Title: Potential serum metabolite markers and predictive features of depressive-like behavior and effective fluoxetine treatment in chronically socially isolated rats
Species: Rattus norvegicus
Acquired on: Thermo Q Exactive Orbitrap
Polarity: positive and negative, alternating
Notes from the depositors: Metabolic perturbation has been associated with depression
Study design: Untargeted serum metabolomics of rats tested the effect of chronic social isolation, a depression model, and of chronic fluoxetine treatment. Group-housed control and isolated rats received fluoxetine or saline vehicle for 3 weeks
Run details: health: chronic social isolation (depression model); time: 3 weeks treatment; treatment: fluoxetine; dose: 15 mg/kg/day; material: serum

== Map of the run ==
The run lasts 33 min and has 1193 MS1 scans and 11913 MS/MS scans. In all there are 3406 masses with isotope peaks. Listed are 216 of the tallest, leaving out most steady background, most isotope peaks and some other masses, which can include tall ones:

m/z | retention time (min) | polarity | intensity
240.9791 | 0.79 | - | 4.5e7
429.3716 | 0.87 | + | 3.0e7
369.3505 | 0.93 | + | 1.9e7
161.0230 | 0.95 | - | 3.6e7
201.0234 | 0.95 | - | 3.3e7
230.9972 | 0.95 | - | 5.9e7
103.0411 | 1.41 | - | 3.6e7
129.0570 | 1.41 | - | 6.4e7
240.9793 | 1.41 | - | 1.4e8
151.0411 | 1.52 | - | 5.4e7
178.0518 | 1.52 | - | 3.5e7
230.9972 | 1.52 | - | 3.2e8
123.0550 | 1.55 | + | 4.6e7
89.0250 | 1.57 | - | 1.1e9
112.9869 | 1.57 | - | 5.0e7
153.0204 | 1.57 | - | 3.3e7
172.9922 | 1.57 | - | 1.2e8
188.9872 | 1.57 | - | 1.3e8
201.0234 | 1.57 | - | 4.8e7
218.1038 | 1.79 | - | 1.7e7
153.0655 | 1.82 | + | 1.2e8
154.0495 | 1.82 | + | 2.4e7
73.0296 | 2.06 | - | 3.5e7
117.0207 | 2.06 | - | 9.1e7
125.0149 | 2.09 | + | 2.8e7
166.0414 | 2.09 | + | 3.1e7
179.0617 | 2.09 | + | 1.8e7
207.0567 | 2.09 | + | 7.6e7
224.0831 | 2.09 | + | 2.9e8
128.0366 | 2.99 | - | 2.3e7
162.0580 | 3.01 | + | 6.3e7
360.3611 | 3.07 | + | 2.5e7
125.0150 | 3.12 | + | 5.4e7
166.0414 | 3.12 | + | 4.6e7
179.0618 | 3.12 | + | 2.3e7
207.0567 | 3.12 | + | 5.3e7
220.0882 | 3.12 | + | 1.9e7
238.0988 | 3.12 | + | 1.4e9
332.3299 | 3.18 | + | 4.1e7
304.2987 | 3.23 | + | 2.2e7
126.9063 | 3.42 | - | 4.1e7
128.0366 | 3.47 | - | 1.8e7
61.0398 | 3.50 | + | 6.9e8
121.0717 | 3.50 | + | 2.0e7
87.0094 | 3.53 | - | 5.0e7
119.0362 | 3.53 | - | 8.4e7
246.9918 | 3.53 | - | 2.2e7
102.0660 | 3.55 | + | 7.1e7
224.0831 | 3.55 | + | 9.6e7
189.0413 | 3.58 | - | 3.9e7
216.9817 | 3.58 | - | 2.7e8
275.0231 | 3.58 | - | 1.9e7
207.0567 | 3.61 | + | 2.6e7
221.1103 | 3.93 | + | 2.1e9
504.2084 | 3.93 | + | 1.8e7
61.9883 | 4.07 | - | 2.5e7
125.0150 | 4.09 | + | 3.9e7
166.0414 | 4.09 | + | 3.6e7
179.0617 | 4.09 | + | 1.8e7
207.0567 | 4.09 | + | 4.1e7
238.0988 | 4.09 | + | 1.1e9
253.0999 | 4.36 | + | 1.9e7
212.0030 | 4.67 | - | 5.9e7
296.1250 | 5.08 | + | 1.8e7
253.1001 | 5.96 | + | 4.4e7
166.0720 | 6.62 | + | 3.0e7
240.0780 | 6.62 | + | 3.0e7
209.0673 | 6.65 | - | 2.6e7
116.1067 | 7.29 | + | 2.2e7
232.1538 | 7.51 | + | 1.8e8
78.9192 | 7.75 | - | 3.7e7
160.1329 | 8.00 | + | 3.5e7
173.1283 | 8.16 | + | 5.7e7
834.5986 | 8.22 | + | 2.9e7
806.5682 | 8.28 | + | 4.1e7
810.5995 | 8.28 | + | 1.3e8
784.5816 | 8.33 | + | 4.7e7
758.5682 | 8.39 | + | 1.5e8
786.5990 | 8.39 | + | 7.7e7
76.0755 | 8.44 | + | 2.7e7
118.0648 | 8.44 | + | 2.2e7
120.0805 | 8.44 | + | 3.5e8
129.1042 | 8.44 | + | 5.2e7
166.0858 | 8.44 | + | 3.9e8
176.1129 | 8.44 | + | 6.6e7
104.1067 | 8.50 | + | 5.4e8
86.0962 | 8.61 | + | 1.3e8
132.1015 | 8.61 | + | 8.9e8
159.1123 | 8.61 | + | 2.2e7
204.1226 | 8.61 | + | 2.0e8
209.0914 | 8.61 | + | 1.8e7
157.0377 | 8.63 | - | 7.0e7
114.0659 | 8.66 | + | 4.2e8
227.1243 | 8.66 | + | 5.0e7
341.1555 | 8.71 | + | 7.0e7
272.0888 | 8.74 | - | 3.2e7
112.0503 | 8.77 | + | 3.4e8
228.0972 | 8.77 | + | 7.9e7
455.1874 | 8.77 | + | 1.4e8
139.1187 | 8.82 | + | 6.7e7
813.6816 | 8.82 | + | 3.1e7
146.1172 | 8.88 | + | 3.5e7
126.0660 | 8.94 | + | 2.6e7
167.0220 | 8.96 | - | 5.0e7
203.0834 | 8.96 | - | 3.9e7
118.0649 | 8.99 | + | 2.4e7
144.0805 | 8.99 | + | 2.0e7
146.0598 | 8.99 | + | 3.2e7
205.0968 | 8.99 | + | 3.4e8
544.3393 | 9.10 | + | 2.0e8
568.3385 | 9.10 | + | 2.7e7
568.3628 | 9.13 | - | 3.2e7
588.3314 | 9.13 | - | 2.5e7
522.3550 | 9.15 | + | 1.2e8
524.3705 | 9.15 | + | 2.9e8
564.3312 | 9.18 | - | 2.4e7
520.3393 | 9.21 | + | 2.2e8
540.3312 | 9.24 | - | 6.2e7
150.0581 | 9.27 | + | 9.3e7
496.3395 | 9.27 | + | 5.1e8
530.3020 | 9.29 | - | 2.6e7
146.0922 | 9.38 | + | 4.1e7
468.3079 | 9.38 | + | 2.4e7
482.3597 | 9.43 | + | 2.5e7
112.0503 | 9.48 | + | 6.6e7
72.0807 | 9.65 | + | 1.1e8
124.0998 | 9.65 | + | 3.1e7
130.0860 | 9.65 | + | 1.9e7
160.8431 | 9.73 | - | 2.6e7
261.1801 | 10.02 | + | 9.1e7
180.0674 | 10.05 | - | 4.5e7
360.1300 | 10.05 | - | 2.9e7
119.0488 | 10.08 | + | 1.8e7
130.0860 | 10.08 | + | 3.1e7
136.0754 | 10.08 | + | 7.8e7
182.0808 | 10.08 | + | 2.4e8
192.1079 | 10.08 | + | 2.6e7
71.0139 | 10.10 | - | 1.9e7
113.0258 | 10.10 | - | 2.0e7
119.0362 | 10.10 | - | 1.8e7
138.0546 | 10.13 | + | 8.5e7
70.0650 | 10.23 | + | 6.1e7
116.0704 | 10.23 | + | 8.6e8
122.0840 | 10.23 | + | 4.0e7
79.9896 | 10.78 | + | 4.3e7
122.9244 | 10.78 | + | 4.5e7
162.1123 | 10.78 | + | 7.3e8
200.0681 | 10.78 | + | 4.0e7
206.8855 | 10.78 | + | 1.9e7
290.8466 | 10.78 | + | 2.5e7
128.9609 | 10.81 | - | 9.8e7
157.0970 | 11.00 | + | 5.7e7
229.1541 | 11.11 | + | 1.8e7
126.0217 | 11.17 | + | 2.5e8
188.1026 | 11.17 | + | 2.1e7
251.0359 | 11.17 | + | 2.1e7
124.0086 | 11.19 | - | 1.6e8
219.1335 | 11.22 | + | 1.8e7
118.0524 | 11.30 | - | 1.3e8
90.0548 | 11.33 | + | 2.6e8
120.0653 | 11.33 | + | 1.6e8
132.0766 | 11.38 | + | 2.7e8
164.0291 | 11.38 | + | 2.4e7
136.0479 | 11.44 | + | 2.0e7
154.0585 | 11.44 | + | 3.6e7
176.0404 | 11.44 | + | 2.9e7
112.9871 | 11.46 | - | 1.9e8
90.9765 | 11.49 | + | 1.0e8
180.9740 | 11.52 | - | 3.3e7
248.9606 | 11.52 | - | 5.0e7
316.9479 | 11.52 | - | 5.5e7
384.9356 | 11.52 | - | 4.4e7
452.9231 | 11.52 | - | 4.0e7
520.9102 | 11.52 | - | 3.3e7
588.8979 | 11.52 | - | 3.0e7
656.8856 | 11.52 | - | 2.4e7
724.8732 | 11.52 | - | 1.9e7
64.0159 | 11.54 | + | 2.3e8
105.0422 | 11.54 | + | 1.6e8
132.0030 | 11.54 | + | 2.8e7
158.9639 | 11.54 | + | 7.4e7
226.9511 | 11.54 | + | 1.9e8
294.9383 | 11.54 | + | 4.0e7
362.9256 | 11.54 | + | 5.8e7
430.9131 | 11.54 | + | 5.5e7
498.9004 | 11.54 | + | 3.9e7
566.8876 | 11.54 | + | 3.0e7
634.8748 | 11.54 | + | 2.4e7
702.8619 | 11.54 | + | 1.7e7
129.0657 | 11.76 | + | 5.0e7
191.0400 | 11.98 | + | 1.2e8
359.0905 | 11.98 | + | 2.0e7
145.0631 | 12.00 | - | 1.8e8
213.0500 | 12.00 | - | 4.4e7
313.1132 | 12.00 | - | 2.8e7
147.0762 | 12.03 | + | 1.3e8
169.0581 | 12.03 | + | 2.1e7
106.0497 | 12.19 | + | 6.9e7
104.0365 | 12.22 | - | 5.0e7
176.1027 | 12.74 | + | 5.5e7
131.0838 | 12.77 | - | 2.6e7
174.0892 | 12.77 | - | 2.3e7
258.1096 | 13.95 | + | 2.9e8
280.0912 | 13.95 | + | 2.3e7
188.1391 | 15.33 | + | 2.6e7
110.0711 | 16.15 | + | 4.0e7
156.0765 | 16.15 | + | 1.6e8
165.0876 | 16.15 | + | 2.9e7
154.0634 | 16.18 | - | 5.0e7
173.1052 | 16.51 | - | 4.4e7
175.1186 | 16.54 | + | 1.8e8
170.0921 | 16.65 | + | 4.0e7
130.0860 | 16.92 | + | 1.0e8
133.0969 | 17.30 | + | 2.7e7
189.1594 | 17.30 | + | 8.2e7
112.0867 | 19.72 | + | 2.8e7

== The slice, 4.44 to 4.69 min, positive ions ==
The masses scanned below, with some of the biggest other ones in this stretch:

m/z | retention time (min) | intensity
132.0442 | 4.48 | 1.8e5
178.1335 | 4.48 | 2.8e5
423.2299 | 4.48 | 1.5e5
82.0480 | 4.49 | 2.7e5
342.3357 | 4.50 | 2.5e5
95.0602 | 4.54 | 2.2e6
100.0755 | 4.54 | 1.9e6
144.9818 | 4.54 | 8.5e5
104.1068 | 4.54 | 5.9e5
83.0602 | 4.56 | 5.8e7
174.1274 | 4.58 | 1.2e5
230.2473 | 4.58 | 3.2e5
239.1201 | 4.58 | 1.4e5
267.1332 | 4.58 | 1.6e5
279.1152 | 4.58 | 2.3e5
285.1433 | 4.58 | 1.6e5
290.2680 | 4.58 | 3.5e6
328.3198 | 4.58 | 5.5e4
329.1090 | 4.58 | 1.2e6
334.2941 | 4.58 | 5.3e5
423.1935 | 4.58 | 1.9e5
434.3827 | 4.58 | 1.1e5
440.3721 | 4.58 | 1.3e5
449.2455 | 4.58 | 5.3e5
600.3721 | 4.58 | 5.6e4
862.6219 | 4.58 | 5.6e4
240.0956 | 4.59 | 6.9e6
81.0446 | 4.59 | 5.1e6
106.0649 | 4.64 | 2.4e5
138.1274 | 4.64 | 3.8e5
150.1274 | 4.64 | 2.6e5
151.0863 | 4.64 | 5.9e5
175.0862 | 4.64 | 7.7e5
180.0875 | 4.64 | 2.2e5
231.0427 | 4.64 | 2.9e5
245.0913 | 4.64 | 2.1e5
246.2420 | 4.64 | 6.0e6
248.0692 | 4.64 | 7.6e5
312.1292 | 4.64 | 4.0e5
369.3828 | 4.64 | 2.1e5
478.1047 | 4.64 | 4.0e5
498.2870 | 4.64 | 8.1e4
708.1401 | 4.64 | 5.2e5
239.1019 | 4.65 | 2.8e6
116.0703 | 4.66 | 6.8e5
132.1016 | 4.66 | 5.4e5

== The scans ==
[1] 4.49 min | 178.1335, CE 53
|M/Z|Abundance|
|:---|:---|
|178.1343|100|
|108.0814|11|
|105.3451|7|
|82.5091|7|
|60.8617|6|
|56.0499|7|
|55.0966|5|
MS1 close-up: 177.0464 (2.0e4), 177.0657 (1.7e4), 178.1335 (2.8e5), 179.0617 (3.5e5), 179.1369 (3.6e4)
Ion formula C10H16N3+; adduct and structure open. A better scan would help confirm this.

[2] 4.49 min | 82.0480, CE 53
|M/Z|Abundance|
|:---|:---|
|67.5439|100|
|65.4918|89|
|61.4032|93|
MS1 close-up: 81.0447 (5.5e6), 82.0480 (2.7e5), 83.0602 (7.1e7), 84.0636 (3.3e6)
Ion formula C4H5N2+; adduct and structure open. The selected precursor is its M+1 isotope peak.

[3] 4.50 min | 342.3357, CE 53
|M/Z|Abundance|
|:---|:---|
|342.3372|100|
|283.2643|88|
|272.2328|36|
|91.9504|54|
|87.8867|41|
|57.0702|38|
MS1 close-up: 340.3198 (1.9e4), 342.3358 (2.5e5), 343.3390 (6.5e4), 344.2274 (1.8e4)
Best ion formula, uncertain: C21H44NO2+.

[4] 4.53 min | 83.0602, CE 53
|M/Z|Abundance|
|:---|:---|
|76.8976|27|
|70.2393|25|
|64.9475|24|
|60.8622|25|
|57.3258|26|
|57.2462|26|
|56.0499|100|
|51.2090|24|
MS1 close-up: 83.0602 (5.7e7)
Ion C4H7N2+, likely [M+H]+ of C4H6N2; structure open. Much of the strong signal is not assigned to this ion.

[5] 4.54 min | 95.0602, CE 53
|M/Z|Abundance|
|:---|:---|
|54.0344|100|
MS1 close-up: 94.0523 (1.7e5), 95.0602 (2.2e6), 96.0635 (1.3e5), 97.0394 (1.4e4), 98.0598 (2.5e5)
Ion formula C5H7N2+; adduct and structure open.
Fragment ions:
- 54.0344 = C3H4N+ (loss of C2H3N)

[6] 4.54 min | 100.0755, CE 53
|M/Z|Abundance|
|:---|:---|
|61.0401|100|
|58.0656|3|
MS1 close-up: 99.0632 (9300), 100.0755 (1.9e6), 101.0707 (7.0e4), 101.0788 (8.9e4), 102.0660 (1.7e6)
Best ion formula, uncertain: C5H10NO+. Much of the strong signal is not assigned to this ion.

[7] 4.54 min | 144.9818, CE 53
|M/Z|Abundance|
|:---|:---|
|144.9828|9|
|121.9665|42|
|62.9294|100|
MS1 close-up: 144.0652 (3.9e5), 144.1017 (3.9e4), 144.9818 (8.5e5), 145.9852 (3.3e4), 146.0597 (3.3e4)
Reads as inorganic or metal-containing ion. A better scan would help confirm this.

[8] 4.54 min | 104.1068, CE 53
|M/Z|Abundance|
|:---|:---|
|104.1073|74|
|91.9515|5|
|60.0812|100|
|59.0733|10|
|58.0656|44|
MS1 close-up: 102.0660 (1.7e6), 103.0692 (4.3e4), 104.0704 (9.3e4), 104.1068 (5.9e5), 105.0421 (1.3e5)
[M]+ of C5H14NO; a weak lead is Choline, C[N+](C)(C)CCO or something close to it. Likely class: Organonitrogen compounds.
Candidates for C5H14NO [M]+, with the chance of each:
- Choline, C[N+](C)(C)CCO (0.47)
- none of these (0.53)
Fragment ions:
- 58.0656 = C3H8N+ (loss of C2H6O)
- 60.0812 = C3H10N+ (loss of C2H4O)
- 104.1073 = precursor

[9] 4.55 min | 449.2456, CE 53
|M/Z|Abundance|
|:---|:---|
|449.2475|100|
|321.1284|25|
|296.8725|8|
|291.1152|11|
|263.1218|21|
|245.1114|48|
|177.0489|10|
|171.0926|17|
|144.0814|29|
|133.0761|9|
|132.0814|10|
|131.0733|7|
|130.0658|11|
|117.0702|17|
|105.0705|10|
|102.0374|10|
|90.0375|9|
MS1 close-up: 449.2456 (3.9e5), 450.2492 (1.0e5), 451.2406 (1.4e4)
Tentative formulas, best first: C24H37N2O4S+, score 0.81. The first would be C24H36N2O4S as [M+H]+. Under C24H37N2O4S+: assigned ions: 321.1284 C16H21N2O3S+, 263.1218 C14H19N2OS+, 245.1114 C14H17N2S+, 177.0489 C9H9N2S+, 171.0926 C11H11N2+, 144.0814 C10H10N+, 133.0761 C8H9N2+, 132.0814 C9H10N+, 130.0658 C9H8N+, 117.0702 C9H9+, 105.0705 C8H9+, 102.0374 C4H8NS+, 90.0375 C3H8NS+.

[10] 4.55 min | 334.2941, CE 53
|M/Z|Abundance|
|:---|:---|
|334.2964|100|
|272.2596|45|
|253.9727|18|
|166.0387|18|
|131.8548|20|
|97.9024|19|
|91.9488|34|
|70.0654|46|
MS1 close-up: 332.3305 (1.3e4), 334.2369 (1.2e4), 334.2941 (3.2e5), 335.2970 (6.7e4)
Best ion formula, uncertain: C18H40NO4+.

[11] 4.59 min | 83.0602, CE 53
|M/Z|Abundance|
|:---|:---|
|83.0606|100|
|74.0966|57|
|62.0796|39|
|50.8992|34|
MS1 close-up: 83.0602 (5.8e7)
Best ion formula, uncertain: C4H7N2+. Much of the strong signal is not assigned to this ion.

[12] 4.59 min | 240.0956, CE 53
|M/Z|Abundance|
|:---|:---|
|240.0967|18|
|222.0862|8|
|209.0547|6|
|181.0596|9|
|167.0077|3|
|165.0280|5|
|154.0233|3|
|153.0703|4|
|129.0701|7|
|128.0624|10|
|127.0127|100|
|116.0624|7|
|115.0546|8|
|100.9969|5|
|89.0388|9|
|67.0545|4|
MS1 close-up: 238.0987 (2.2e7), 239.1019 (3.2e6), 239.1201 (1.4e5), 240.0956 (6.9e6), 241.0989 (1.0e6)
Ion formula C13H17ClNO+; adduct and structure open. The selected precursor is its M+2 isotope peak.

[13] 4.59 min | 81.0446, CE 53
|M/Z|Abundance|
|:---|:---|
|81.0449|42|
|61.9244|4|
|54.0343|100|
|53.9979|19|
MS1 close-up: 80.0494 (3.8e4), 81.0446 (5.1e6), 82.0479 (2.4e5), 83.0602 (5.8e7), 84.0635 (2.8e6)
Ion C4H5N2+, likely [M+H]+ of C4H4N2; structure open.
Candidates, with the chance of each:
- Pyrimidine, c1cncnc1 as [M+H]+ (0.18)
- 1H-imidazol-5-ylmethanol, OCc1cnc[nH]1 as [M+H-H2O]+ (0.07)
- Pyrazine, c1cnccn1 as [M+H]+ (0.03)
- none of these (0.72)
Fragment ions:
- 54.0343 = C3H4N+ (loss of HCN)
- 81.0449 = precursor

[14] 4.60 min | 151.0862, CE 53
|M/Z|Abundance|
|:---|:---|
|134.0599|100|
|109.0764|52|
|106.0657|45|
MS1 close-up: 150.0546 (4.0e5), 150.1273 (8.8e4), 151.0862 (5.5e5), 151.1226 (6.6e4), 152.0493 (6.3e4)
Ion C8H11N2O+, likely [M+H]+ of C8H10N2O; structure open.
Candidates for C8H10N2O [M+H]+, with the chance of each:
- 4`-Aminoacetanilide, CC(=O)Nc1ccc(N)cc1 (0.06)
- 1-(3,4-diaminophenyl)ethanone, CC(=O)c1ccc(N)c(N)c1 (0.04)
- none of these (0.90)
Fragment ions:
- 106.0657 = C7H8N+ (loss of CH3NO)
- 109.0764 = C6H9N2+ (loss of C2H2O)
- 134.0599 = C8H8NO+ (loss of NH3)

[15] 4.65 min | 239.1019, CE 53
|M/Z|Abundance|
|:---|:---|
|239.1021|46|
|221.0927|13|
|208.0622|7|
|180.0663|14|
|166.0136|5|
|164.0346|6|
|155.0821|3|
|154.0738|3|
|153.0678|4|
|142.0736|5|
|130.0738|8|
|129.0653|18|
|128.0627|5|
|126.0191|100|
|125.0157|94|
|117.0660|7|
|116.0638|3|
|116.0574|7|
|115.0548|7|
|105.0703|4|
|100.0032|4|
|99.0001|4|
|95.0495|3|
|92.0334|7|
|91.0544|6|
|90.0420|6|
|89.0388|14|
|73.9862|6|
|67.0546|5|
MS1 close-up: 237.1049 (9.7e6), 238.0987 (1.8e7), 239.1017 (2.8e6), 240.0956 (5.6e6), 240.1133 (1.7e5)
Ion formula C13H17ClNO+; adduct and structure open. The selected precursor is its M+1 isotope peak.

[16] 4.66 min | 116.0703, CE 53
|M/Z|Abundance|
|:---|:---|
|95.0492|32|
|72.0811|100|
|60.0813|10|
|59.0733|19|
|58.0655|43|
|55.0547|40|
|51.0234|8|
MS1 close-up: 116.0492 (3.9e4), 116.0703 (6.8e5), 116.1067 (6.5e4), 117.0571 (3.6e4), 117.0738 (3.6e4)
Ion C5H10NO2+, likely [M+H]+ of C5H9NO2; structure open.
Fragment ions:
- 51.0234 = C4H3+
- 55.0547 = C4H7+ (loss of CH3NO2)
- 58.0655 = C3H8N+ (loss of C2H2O2)
- 60.0813 = C3H10N+ (loss of C2O2)
- 72.0811 = C4H10N+ (loss of CO2)

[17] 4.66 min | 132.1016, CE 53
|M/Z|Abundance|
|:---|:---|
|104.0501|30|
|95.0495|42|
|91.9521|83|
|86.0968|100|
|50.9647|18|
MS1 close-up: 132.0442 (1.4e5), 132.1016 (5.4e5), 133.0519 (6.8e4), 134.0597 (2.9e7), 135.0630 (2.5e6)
Ion C6H14NO2+, likely [M+H]+ of C6H13NO2; structure open. Much of the strong signal is not assigned to this ion.

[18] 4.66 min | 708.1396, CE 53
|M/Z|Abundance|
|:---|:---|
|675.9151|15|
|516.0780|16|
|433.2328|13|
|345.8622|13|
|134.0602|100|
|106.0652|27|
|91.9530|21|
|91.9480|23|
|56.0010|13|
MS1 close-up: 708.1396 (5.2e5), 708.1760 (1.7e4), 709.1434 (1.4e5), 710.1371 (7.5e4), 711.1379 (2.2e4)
Tentative formulas, best first: C22H36N3O19P2+, score 0.55. The first would be C22H35N3O19P2 as [M+H]+. Under C22H36N3O19P2+: fragment formulas: 134.0602 C8H8NO+, 106.0652 C7H8N+.

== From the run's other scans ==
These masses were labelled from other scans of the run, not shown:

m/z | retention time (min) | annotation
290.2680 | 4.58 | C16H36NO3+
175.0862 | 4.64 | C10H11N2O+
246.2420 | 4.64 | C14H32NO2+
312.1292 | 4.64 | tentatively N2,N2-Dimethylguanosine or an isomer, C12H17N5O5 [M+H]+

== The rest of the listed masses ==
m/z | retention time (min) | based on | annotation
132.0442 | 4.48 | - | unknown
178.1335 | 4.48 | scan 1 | probably C10H16N3+
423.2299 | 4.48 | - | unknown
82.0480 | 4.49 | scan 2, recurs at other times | perhaps an isotope peak of C4H5N2+ (perhaps background, or a peak's tail)
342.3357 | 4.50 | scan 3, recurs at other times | tentatively C21H44NO2+ (perhaps background, or a peak's tail)
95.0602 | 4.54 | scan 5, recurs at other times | C5H7N2+ (perhaps background, or a peak's tail)
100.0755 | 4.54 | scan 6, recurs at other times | tentatively C5H10NO+ (the spectrum may be mixed) (perhaps background, or a peak's tail)
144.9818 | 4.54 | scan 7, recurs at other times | probably an inorganic or metal-containing ion (perhaps background, or a peak's tail)
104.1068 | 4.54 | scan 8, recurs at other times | tentatively Choline or an isomer, C5H14NO [M]+ (perhaps background, or a peak's tail)
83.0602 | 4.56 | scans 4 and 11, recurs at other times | probably C4H6N2 [M+H]+ (the spectrum may be mixed) (perhaps background, or a peak's tail)
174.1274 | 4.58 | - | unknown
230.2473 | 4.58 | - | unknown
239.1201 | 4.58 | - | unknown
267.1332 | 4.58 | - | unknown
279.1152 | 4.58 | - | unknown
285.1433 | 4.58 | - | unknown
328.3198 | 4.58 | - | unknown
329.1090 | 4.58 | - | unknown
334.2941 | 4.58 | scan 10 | tentatively C18H40NO4+
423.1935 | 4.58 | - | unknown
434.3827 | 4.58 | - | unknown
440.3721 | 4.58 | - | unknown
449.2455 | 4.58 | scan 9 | unknown
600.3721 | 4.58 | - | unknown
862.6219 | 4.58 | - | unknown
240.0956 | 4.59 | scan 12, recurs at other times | perhaps an isotope peak of C13H17ClNO+ (perhaps background, or a peak's tail)
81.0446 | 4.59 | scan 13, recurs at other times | probably C4H4N2 [M+H]+ (perhaps background, or a peak's tail)
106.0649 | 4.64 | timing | probably an in-source fragment of the molecule that gives 151.0863 (C8H10N2O)
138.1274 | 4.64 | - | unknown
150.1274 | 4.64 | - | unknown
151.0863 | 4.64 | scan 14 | probably C8H10N2O [M+H]+
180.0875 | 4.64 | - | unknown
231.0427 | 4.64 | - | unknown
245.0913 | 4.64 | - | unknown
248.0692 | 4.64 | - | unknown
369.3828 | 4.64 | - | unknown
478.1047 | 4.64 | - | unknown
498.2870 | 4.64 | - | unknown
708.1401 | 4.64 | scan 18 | unknown
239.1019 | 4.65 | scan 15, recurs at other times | perhaps an isotope peak of C13H17ClNO+ (perhaps background, or a peak's tail)
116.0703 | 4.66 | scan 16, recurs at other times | probably C5H9NO2 [M+H]+ (perhaps background, or a peak's tail)
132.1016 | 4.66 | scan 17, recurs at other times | probably C6H13NO2 [M+H]+ (the spectrum may be mixed) (perhaps background, or a peak's tail)

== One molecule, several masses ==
- At 4.64 min, 2 masses probably come from one molecule, C8H10N2O: 151.0863 [M+H]+ and 106.0649 fragment.